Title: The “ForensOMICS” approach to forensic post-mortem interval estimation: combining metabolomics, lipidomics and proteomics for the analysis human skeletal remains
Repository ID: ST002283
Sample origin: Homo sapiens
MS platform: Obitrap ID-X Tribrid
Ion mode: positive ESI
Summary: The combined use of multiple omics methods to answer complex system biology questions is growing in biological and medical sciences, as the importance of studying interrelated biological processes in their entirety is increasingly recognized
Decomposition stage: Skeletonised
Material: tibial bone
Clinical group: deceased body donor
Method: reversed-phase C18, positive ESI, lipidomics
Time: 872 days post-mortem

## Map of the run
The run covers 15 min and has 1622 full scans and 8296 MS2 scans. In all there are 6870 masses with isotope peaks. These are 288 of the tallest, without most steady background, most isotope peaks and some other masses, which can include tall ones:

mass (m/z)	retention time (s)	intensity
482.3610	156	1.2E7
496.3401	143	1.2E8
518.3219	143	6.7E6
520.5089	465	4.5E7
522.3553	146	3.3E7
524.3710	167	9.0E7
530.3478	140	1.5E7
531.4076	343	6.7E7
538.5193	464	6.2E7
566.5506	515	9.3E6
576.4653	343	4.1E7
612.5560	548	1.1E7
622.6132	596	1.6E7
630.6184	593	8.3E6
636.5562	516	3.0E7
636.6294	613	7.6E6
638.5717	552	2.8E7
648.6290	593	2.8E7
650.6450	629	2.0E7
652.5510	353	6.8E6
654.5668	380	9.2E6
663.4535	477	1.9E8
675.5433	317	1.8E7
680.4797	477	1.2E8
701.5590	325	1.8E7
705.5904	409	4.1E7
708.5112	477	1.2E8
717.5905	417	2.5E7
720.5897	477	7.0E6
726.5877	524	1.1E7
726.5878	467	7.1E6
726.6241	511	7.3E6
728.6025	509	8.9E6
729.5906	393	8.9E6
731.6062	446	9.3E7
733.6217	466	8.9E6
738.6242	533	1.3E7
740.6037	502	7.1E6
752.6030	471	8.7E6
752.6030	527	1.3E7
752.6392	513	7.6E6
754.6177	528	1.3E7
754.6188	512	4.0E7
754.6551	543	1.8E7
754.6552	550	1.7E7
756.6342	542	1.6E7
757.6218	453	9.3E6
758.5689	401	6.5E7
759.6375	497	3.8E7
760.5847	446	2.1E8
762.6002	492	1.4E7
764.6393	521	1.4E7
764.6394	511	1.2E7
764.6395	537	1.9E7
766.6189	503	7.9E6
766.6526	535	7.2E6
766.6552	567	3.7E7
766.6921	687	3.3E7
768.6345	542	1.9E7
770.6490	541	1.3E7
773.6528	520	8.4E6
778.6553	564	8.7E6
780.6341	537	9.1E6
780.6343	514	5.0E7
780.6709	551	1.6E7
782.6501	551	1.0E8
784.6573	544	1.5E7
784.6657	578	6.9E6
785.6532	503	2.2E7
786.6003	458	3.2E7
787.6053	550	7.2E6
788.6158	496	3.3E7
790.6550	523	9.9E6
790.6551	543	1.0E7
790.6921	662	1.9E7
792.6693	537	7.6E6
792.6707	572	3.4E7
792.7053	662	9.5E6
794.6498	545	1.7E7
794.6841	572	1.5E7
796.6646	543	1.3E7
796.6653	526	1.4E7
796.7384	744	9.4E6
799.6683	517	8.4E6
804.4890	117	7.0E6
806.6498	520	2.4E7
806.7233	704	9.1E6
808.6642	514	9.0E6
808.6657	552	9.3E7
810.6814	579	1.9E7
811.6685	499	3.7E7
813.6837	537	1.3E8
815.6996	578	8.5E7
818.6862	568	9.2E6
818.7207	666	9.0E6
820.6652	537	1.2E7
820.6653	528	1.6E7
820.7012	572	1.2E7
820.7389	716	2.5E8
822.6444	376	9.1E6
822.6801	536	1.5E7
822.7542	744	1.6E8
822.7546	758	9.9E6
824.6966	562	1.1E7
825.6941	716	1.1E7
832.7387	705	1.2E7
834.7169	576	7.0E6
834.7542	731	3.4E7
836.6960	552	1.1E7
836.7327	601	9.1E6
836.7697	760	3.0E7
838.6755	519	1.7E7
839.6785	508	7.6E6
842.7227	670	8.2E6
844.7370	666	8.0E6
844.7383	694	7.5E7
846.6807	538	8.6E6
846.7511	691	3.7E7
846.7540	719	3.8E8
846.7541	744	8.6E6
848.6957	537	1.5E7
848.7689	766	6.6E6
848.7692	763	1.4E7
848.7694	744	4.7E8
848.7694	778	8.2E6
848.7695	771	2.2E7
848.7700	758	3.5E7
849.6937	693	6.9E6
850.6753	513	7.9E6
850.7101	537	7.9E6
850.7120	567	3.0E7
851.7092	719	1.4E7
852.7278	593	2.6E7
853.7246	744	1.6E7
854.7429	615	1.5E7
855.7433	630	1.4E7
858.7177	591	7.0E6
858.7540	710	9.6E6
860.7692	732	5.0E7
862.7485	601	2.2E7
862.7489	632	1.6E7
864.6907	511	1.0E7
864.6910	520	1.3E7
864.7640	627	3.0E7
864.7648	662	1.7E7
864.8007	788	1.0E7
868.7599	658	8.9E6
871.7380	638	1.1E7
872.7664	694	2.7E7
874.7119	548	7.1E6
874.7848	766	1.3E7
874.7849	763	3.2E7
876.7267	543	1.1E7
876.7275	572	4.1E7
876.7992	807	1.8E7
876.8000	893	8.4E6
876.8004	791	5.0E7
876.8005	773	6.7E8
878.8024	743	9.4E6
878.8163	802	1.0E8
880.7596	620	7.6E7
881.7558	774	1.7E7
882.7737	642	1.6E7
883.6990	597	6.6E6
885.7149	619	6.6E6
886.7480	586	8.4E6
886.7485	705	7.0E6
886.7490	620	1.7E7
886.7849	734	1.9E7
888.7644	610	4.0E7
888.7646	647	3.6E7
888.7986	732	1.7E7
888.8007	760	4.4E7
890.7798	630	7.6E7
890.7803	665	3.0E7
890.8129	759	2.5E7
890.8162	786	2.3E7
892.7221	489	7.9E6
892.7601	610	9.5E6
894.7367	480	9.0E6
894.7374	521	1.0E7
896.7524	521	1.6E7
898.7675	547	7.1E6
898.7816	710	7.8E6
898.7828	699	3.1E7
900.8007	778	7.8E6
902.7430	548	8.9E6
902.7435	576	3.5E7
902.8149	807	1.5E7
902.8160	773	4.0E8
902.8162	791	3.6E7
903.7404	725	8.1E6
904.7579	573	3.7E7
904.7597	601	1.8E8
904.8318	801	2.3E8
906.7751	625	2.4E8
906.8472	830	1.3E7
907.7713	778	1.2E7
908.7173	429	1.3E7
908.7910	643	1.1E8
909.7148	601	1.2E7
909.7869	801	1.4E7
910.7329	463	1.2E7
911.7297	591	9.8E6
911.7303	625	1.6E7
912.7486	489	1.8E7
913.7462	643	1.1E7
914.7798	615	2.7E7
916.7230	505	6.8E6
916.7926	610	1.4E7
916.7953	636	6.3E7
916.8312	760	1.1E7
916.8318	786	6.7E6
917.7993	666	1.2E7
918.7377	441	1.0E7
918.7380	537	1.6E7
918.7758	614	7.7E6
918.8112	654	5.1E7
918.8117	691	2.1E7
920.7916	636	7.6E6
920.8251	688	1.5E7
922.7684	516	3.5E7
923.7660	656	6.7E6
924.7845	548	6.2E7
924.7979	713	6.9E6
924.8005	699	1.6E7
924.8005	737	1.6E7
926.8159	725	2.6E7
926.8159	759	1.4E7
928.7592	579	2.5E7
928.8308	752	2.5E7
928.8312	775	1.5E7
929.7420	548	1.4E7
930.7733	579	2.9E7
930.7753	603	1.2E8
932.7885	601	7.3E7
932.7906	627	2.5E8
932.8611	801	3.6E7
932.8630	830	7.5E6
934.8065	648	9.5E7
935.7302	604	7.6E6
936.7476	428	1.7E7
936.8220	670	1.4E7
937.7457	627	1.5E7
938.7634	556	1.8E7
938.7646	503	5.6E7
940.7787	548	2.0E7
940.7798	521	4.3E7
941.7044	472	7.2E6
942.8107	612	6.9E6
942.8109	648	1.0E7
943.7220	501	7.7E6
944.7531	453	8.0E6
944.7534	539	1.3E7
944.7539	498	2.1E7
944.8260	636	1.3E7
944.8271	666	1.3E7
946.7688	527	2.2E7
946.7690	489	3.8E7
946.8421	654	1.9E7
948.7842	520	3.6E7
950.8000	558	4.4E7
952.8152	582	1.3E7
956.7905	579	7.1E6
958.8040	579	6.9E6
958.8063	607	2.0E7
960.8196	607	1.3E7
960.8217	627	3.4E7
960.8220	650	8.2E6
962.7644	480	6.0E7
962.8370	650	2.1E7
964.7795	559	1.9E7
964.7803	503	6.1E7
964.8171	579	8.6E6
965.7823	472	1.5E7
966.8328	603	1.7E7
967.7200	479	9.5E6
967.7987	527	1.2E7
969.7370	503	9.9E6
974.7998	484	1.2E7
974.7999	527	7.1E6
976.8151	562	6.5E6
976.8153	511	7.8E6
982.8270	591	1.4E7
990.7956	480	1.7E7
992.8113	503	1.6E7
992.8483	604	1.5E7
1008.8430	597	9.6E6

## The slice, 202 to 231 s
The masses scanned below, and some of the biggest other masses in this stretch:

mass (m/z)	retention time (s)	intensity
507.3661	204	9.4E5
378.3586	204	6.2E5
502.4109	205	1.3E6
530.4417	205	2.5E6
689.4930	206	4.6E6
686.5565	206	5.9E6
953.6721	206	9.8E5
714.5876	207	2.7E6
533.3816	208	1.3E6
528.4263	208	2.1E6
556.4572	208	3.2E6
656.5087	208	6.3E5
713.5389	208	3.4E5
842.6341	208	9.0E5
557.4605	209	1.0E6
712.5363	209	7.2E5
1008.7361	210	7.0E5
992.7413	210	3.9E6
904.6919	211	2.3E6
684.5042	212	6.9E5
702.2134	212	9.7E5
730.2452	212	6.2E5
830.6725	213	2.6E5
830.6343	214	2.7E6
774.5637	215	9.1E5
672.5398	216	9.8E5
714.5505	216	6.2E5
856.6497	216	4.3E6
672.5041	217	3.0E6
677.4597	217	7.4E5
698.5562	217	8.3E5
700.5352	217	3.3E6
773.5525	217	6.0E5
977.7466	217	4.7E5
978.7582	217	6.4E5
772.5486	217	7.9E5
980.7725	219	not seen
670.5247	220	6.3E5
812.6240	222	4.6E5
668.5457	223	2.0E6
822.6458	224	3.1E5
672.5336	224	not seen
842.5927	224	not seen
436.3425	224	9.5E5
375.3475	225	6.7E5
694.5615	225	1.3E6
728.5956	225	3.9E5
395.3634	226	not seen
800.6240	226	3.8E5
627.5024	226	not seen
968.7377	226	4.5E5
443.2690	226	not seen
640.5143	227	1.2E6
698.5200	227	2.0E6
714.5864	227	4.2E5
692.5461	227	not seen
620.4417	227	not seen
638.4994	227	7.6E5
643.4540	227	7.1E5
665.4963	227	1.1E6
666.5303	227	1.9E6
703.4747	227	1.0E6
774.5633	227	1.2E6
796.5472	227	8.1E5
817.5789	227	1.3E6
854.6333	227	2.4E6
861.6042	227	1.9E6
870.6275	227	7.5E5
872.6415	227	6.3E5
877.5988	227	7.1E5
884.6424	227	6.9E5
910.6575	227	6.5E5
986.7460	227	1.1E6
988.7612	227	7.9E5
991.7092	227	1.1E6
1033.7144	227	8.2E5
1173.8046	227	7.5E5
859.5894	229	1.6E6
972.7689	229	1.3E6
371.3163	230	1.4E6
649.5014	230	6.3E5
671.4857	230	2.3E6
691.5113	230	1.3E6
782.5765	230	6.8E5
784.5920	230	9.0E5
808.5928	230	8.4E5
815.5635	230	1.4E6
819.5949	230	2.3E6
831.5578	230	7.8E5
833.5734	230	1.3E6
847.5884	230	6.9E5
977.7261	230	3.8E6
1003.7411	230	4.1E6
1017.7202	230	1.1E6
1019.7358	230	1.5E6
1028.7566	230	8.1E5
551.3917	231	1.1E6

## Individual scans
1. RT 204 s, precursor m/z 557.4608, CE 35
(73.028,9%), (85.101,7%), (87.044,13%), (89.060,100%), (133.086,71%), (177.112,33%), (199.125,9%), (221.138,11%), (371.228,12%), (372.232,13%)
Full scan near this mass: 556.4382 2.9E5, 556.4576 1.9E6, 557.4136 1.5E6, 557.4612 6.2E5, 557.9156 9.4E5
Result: Fragments with one fitting formula: 89.060 C4H9O2+, 87.044 C4H7O2+, 85.101 C6H13+, 73.028 C3H5O2+. Commonly read as 89.060 (polyethylene glycol unit), though other structures fit. The spectrum may be mixed.

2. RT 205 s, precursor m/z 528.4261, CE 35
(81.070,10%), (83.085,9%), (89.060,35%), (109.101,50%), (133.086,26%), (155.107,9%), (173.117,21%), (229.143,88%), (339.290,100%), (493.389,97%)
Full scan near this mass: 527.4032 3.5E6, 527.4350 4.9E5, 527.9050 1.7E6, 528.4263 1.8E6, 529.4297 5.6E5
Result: Likely formula C30H54O6 ([M+NH4]+, ion C30H58NO6+). Class: Glycerolipids.

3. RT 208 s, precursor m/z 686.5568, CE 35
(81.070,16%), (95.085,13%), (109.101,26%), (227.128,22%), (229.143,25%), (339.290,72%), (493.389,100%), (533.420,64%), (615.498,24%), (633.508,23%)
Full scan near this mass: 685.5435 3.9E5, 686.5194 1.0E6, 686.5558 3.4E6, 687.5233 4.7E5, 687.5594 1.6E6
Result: Ion formula probably C39H76NO8+.

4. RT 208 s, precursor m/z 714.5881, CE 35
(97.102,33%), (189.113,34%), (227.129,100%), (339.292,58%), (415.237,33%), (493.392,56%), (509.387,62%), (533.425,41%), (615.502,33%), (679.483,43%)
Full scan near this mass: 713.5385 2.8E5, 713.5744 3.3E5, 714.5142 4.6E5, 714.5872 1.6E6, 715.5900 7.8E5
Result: Fragments with one fitting formula: 97.102 C7H13+.

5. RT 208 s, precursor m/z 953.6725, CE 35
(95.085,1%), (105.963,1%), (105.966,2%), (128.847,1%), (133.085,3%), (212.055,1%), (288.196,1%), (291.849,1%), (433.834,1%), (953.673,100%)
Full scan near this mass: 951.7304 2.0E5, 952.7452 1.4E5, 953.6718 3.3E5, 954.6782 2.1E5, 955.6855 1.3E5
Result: Ion formula probably C48H98NaO16+. This ion alone may not settle the call.

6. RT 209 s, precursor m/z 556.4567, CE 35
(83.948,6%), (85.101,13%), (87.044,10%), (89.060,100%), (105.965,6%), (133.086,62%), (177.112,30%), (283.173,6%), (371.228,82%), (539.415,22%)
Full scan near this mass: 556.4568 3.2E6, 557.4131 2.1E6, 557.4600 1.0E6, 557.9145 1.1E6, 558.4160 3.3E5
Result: Fragments with one fitting formula: 89.060 C4H9O2+, 87.044 C4H7O2+, 85.101 C6H13+. Commonly read as 89.060 (polyethylene glycol unit), though other structures fit.

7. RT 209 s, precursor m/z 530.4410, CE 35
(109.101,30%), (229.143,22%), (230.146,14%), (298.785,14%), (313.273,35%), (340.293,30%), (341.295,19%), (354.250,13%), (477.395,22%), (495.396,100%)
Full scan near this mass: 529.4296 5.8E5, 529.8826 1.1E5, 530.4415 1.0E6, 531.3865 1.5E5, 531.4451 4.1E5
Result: Assigned ions: 313.273 C19H37O3+, 109.101 C8H13+. Ion formula probably C30H60NO6+.

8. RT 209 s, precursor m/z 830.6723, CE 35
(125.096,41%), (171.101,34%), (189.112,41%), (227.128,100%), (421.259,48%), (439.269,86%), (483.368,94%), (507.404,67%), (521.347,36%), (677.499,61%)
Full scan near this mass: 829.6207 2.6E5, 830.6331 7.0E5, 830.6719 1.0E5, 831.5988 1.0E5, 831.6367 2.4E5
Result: Fragments with one fitting formula: 171.101 C9H15O3+, 125.096 C8H13O+. The spectrum may be mixed.

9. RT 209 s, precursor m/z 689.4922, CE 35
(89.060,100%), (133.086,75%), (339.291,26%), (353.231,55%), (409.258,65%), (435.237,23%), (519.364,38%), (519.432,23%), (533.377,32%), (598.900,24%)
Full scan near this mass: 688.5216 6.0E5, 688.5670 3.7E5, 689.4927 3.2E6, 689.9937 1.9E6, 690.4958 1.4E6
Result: Likely formula C39H70O8 ([M+Na]+, ion C39H70NaO8+). This scan alone may not settle the call.

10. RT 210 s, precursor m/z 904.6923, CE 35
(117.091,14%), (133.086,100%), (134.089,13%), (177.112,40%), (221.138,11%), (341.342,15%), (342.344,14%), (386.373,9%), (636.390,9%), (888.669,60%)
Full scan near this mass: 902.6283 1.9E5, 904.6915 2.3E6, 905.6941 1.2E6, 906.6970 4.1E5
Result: Tentatively CCCCCCCCCCCCCCCCCCOCCOCCOCCOCCOCCOCCOCCOCCOCCOCCOCCOCCOCCOCCO or a related isomer (C46H94O15, [M+NH4]+).

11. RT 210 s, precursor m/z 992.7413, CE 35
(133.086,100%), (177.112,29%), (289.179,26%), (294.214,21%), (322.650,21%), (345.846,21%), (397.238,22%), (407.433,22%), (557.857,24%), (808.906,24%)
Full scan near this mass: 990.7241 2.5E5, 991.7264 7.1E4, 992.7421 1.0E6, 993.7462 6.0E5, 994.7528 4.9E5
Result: Composition C50H106NO17+; not identified further. This scan alone may not settle the call. Much of the strong signal is not assigned to this ion.

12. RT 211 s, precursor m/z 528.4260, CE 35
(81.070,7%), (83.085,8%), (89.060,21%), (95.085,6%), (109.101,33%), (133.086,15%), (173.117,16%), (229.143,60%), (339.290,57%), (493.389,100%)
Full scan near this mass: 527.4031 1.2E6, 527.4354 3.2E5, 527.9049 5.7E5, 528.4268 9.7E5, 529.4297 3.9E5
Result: Composition C30H58NO6+; not identified further. Class: Glycerolipids.

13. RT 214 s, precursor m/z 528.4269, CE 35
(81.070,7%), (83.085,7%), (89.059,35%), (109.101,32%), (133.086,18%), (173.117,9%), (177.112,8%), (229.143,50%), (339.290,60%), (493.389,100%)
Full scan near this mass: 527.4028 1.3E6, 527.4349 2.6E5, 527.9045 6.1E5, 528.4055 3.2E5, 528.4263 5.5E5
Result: Likely formula C30H54O6 ([M+NH4]+, ion C30H58NO6+).

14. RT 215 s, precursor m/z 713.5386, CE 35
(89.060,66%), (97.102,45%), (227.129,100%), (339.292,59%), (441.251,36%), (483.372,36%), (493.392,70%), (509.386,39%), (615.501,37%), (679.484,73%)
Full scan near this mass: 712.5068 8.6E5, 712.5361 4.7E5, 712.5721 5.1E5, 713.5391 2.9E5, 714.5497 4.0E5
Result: Ion formula probably C40H74NO9+. The selected precursor is its M+1 isotope peak. The spectrum may be mixed.

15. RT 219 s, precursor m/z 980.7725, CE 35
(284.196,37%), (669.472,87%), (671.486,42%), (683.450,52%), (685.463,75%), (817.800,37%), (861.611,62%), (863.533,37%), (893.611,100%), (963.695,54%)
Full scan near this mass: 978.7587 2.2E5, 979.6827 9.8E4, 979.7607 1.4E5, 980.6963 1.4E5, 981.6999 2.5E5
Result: No annotation.

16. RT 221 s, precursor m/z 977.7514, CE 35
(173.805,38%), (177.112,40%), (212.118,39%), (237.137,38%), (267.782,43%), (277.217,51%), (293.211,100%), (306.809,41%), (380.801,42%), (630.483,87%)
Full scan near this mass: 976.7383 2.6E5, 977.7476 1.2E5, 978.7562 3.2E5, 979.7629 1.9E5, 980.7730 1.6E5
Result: No annotation.

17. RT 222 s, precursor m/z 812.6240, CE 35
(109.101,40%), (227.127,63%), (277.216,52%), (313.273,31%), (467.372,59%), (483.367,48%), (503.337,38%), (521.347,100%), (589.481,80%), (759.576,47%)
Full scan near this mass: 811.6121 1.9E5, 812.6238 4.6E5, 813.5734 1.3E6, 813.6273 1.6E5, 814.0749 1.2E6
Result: Fragment formulas: 589.481 C37H65O5+, 467.372 C28H51O5+, 277.216 C18H29O2+, 227.127 C12H19O4+. Ion formula probably C46H86NO10+.

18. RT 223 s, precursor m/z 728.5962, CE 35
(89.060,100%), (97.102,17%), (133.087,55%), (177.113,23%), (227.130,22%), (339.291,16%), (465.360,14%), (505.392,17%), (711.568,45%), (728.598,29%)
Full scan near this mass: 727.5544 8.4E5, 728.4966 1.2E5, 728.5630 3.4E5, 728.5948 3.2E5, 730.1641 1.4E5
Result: Losses from the precursor: NH3 to 711.568. Fragments with one fitting formula: 97.102 C7H13+, 89.060 C4H9O2+. Commonly read as 89.060 (polyethylene glycol unit), though other structures fit. The spectrum may be mixed.

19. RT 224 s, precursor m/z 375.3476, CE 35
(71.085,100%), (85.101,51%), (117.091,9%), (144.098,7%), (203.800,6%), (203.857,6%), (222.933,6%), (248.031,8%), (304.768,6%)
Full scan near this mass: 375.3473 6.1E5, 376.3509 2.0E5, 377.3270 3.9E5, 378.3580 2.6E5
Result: Ion formula probably C22H47O4+. This scan alone may not settle the call.

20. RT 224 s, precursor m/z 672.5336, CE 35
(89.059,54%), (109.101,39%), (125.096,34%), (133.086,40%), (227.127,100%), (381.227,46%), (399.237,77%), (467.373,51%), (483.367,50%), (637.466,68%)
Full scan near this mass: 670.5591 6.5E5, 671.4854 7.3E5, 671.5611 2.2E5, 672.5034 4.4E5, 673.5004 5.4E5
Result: Fragments with one fitting formula: 125.096 C8H13O+, 109.101 C8H13+, 89.059 C4H9O2+. Commonly read as 89.059 (polyethylene glycol unit), though other structures fit.

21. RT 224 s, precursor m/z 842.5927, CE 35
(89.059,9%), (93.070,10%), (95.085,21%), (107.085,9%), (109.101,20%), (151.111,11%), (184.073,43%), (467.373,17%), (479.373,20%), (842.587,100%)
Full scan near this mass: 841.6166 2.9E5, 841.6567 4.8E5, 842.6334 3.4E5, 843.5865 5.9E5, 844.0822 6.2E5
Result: Likely formula C46H84NO10P ([M+H]+, ion C46H85NO10P+). This scan alone may not settle the call.

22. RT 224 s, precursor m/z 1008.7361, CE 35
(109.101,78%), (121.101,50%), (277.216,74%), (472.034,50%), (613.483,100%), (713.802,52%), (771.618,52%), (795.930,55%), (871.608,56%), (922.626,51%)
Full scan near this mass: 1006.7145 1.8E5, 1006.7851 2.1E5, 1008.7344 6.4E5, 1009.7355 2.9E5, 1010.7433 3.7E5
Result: Fragments with one fitting formula: 109.101 C8H13+.

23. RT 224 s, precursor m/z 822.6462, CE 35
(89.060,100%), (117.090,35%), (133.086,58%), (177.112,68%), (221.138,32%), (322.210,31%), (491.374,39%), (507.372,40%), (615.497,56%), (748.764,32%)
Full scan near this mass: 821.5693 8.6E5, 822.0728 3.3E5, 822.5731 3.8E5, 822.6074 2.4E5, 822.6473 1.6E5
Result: Fragments with one fitting formula: 89.060 C4H9O2+. Commonly read as 89.060 (polyethylene glycol unit), though other structures fit. The spectrum may be mixed.

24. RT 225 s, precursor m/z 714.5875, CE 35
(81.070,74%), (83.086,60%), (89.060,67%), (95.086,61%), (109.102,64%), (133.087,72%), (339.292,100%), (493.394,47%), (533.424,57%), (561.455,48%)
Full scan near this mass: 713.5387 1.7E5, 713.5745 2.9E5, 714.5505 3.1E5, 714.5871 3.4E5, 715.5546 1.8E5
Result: Ion formula probably C41H80NO8+. The spectrum may be mixed.

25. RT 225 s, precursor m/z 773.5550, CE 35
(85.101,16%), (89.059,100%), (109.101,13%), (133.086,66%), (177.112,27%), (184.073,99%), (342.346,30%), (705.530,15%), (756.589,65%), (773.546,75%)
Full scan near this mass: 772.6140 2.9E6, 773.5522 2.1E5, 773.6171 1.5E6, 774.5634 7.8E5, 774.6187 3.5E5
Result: Tentatively the lipid PC 34:3;O (C42H78NO9P, [M+H]+). The selected precursor is its M+1 isotope peak. The spectrum may be mixed.

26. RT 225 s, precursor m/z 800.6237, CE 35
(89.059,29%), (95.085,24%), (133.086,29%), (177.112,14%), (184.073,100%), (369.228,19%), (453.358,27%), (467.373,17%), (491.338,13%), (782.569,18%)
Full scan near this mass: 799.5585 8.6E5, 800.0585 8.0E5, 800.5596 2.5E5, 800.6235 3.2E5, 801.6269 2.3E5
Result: Fragments with one fitting formula: 95.085 C7H11+, 89.059 C4H9O2+. Commonly read as 89.059 (polyethylene glycol unit), though other structures fit. The spectrum may be mixed.

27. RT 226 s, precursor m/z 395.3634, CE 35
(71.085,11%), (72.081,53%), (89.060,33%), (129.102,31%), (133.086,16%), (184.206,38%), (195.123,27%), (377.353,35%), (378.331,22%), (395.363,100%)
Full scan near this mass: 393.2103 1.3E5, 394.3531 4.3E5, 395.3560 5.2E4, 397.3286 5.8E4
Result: Losses from the precursor: H2O to 377.353. Fragments with one fitting formula: 129.102 C6H13N2O+, 89.060 C4H9O2+, 72.081 C4H10N+, 71.085 C5H11+. Commonly read as 89.060 (polyethylene glycol unit), though other structures fit.

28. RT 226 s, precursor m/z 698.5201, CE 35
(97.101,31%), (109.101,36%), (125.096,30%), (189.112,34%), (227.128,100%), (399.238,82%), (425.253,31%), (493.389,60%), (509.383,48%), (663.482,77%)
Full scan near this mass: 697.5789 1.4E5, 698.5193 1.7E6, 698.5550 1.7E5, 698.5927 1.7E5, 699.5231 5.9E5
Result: Ion formula probably C39H72NO9+.

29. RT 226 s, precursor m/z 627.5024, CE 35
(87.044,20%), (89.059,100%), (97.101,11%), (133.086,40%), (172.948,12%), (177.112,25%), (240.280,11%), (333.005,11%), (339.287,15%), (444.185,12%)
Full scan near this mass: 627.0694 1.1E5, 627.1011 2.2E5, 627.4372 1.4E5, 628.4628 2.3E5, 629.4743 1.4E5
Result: Fragments with one fitting formula: 97.101 C7H13+, 89.059 C4H9O2+, 87.044 C4H7O2+. Commonly read as 89.059 (polyethylene glycol unit), though other structures fit.

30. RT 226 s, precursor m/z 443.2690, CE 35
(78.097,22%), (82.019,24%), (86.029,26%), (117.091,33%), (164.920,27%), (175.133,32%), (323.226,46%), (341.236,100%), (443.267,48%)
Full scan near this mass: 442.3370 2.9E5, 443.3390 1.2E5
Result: Ranked ion formulas (unconfirmed): C20H45O6P2+ 0.09. Fragments with one fitting formula: 117.091 C6H13O2+.

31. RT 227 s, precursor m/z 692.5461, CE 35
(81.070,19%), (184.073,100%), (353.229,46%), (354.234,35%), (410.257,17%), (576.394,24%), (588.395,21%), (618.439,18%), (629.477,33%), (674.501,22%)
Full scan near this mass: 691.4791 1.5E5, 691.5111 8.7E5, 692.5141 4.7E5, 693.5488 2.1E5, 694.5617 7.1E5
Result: Fragments with one fitting formula: 81.070 C6H9+.

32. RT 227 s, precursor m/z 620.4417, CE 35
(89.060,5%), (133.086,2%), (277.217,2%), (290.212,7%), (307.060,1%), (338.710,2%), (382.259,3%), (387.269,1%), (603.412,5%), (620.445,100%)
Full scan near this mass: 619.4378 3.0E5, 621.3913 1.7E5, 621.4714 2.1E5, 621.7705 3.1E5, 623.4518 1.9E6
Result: Fragments with one fitting formula: 89.060 C4H9O2+. Commonly read as 89.060 (polyethylene glycol unit), though other structures fit.

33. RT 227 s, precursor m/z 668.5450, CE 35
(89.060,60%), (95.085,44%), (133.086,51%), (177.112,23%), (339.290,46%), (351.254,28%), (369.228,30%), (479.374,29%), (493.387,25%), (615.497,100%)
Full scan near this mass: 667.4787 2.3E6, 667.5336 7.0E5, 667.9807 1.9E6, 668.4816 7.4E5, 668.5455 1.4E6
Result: Fragments: 615.497 C39H67O5+, 339.290 C21H39O3+. Likely formula C39H70O7 ([M+NH4]+, ion C39H74NO7+). The spectrum may be mixed.

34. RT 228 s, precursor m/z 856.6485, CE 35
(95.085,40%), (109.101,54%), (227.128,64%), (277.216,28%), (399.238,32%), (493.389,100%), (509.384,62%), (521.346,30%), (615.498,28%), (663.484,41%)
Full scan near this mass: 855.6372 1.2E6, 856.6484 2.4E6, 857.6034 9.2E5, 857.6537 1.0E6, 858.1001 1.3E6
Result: Fragments with one fitting formula: 109.101 C8H13+, 95.085 C7H11+.

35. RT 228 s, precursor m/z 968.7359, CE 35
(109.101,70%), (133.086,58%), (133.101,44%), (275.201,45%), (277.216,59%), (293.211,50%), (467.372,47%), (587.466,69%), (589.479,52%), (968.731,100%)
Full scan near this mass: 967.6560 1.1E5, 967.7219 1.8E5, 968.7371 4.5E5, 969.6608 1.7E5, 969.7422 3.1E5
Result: Fragments with one fitting formula: 109.101 C8H13+.

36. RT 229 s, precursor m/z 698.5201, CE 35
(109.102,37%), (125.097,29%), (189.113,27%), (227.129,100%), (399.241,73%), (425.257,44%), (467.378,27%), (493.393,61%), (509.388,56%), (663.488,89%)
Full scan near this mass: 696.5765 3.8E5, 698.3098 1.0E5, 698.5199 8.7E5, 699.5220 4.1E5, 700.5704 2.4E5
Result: Ion formula probably C39H72NO9+.

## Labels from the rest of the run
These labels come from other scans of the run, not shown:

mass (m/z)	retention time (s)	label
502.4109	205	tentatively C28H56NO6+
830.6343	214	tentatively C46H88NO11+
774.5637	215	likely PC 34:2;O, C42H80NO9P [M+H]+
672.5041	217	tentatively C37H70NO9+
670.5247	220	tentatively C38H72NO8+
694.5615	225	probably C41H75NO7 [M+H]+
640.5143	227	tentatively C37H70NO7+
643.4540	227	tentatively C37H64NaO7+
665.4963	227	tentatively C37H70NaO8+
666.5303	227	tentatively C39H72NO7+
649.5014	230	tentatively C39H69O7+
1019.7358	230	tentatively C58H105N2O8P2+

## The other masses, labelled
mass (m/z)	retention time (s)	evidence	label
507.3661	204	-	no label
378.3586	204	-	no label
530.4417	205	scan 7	tentatively C30H60NO6+
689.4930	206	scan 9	probably C39H70O8 [M+Na]+
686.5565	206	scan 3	tentatively C39H76NO8+
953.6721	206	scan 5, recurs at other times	tentatively C48H98NaO16+ (perhaps background, or a peak's tail)
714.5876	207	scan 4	no label
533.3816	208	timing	probably [M+Na]+ of the molecule that gives 528.4263 (C30H54O6)
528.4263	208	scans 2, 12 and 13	probably C30H54O6 [M+NH4]+
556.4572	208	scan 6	no label
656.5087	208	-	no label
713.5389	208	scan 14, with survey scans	probably an isotope peak of 712.5363
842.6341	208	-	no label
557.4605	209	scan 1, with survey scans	probably an isotope peak of 556.4572
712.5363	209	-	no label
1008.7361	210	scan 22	no label
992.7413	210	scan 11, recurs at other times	probably C50H106NO17+ (the spectrum may be mixed) (perhaps background, or a peak's tail)
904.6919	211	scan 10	tentatively CCCCCCCCCCCCCCCCCCOCCOCCOCCOCCOCCOCCOCCOCCOCCOCCOCCOCCOCCOCCO or an isomer, C46H94O15 [M+NH4]+, usually a lab contaminant
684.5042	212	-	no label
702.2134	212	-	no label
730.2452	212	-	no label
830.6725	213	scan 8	no label
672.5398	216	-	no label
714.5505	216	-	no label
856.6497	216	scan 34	no label
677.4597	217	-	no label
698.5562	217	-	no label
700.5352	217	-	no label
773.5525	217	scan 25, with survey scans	probably an isotope peak of 772.5486
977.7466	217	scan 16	no label
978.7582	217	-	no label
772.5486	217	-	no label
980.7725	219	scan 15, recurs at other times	no label (perhaps background, or a peak's tail)
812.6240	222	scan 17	tentatively C46H86NO10+
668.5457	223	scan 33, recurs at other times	probably C39H70O7 [M+NH4]+ (the spectrum may be mixed) (perhaps background, or a peak's tail)
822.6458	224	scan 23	no label
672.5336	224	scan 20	no label
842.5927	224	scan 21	probably C46H84NO10P [M+H]+ (not in the survey scan, so doubtful)
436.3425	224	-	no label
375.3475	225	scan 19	tentatively C22H47O4+
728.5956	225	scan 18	no label
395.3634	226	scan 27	no label
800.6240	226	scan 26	no label
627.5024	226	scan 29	no label
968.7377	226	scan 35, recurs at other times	no label (perhaps background, or a peak's tail)
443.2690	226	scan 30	no label
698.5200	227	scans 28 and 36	tentatively C39H72NO9+
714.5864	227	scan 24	tentatively C41H80NO8+ (the spectrum may be mixed)
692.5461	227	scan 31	no label
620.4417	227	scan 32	no label
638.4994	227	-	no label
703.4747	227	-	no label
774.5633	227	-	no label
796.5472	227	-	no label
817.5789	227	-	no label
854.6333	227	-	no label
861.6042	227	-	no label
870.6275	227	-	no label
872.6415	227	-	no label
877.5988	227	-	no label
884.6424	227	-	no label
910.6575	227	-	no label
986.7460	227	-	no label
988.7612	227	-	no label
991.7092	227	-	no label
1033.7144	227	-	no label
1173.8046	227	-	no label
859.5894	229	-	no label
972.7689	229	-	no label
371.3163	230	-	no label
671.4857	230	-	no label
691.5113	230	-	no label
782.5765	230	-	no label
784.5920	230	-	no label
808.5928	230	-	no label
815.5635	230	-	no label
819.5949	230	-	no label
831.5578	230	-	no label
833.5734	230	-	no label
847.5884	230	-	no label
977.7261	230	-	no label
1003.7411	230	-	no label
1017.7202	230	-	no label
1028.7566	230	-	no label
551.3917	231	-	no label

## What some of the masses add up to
- At 208 s, 2 masses probably come from one molecule, C30H54O6: 528.4263 [M+NH4]+ and 533.3816 [M+Na]+.